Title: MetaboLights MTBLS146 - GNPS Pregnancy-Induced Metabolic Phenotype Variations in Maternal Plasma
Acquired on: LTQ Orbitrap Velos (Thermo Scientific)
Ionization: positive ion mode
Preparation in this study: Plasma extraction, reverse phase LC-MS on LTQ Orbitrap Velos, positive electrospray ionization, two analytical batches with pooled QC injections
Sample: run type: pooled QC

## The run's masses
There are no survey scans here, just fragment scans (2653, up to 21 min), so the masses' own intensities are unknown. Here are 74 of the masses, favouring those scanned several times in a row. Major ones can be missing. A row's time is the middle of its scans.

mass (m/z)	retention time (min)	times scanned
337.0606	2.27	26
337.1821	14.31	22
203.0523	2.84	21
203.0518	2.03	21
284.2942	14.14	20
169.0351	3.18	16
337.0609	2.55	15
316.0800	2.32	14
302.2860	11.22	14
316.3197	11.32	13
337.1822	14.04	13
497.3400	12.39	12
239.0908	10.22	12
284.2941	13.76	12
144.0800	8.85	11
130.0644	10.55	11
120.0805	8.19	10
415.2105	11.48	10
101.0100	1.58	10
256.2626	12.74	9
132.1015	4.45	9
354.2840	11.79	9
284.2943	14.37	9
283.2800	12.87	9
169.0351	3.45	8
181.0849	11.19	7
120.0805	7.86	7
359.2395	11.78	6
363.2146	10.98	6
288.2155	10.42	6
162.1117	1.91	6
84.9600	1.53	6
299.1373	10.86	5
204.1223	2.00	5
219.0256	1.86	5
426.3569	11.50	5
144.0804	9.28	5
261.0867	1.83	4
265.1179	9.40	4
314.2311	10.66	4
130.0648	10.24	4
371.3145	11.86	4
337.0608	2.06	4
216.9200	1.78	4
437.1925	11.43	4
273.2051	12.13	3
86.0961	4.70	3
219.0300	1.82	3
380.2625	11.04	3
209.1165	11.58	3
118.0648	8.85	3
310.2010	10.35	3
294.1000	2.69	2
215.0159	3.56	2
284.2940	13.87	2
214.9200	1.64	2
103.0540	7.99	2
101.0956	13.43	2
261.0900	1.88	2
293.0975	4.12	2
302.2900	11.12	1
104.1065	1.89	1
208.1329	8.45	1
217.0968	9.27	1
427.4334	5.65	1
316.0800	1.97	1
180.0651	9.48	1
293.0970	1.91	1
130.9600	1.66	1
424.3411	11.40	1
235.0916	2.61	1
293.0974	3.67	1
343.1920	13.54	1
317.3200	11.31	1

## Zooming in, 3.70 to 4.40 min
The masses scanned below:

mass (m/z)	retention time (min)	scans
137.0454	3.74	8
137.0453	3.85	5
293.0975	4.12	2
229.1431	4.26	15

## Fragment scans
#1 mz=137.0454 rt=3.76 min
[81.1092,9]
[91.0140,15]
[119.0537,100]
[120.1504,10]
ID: Best ion formula, uncertain: C5H5N4O+. A better scan would help confirm this. Much of the strong signal is not assigned to this ion.

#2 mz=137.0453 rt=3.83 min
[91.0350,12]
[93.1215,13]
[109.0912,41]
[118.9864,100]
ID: Best ion formula, uncertain: C5H5N4O+. A better scan would help confirm this. Much of the strong signal is not assigned to this ion.

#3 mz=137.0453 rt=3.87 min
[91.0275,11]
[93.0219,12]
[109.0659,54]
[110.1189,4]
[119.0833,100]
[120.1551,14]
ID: Best ion formula, uncertain: C4H9O5+. A better scan would help confirm this. Much of the strong signal is not assigned to this ion.

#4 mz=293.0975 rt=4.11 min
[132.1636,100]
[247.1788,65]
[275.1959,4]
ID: Best ion formula, uncertain: C10H17N2O8+. This ion alone may not settle the call. Much of the strong signal is not assigned to this ion.

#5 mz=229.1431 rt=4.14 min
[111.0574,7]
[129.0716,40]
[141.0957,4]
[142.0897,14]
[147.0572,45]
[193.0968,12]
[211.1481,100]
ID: Ion formula C12H21O4+; adduct and structure open. A better scan would help confirm this. Much of the strong signal is not assigned to this ion.

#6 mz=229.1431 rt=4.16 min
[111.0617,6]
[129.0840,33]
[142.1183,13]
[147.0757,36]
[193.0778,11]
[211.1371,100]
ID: Best ion formula, uncertain: C12H21O4+. A better scan would help confirm this. Much of the strong signal is not assigned to this ion.

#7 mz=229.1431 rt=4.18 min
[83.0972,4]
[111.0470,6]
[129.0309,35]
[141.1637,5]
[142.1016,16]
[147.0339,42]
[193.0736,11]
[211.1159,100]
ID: Best ion formula, uncertain: C12H21O4+. A better scan would help confirm this. Much of the strong signal is not assigned to this ion.

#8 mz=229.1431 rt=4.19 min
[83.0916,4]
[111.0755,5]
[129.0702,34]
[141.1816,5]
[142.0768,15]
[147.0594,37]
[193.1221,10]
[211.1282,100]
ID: Best ion formula, uncertain: C12H21O4+. A better scan would help confirm this. Much of the strong signal is not assigned to this ion.

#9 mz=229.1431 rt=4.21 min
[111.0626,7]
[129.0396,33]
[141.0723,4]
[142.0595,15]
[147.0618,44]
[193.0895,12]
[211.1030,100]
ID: Ion formula C12H21O4+; adduct and structure open. A better scan would help confirm this. Much of the strong signal is not assigned to this ion.

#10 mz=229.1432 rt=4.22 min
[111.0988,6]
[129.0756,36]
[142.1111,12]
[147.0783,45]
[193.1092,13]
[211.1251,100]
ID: Best ion formula, uncertain: C12H21O4+. A better scan would help confirm this. Much of the strong signal is not assigned to this ion.

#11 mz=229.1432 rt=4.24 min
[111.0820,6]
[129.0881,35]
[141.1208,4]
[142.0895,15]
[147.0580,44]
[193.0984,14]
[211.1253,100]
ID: Best ion formula, uncertain: C12H21O4+. A better scan would help confirm this. Much of the strong signal is not assigned to this ion.

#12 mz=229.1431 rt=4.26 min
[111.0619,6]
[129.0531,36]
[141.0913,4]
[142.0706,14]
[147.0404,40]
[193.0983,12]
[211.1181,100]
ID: Best ion formula, uncertain: C12H21O4+. A better scan would help confirm this. Much of the strong signal is not assigned to this ion.

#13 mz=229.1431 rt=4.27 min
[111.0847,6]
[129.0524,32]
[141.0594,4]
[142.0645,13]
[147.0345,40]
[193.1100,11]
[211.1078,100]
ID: Best ion formula, uncertain: C12H21O4+. A better scan would help confirm this. Much of the strong signal is not assigned to this ion.

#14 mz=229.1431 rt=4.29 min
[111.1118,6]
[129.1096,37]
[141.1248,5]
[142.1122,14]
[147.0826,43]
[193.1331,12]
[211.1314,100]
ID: Ion C12H21O4+, likely [M+H]+ of C12H20O4; structure open. Much of the strong signal is not assigned to this ion.

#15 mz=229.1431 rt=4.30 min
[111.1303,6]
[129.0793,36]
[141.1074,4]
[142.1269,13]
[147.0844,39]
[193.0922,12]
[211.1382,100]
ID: Best ion formula, uncertain: C12H21O4+. A better scan would help confirm this. Much of the strong signal is not assigned to this ion.

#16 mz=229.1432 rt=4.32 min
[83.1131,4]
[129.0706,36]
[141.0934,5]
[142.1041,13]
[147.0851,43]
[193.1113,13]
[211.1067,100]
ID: Best ion formula, uncertain: C12H21O4+. A better scan would help confirm this. Much of the strong signal is not assigned to this ion.

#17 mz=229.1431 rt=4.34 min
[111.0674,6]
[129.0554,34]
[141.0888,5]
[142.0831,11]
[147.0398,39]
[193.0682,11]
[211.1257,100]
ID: Best ion formula, uncertain: C12H21O4+. A better scan would help confirm this. Much of the strong signal is not assigned to this ion.

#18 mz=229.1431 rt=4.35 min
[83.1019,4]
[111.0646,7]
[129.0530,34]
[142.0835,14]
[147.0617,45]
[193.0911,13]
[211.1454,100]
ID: Ion formula C12H21O4+; adduct and structure open. A better scan would help confirm this. Much of the strong signal is not assigned to this ion.

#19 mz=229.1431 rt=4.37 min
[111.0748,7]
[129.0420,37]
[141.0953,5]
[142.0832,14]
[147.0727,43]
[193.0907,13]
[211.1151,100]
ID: Best ion formula, uncertain: C12H21O4+. A better scan would help confirm this. Much of the strong signal is not assigned to this ion.

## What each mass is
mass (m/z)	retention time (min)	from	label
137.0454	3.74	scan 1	tentatively C5H5N4O+ (the spectrum may be mixed)
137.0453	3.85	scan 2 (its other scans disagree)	tentatively C5H5N4O+ (the spectrum may be mixed)
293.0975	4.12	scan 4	tentatively C10H17N2O8+ (the spectrum may be mixed)
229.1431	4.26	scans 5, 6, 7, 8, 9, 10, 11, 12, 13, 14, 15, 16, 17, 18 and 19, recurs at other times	probably C12H20O4 [M+H]+ (the spectrum may be mixed) (perhaps background, or a peak's tail)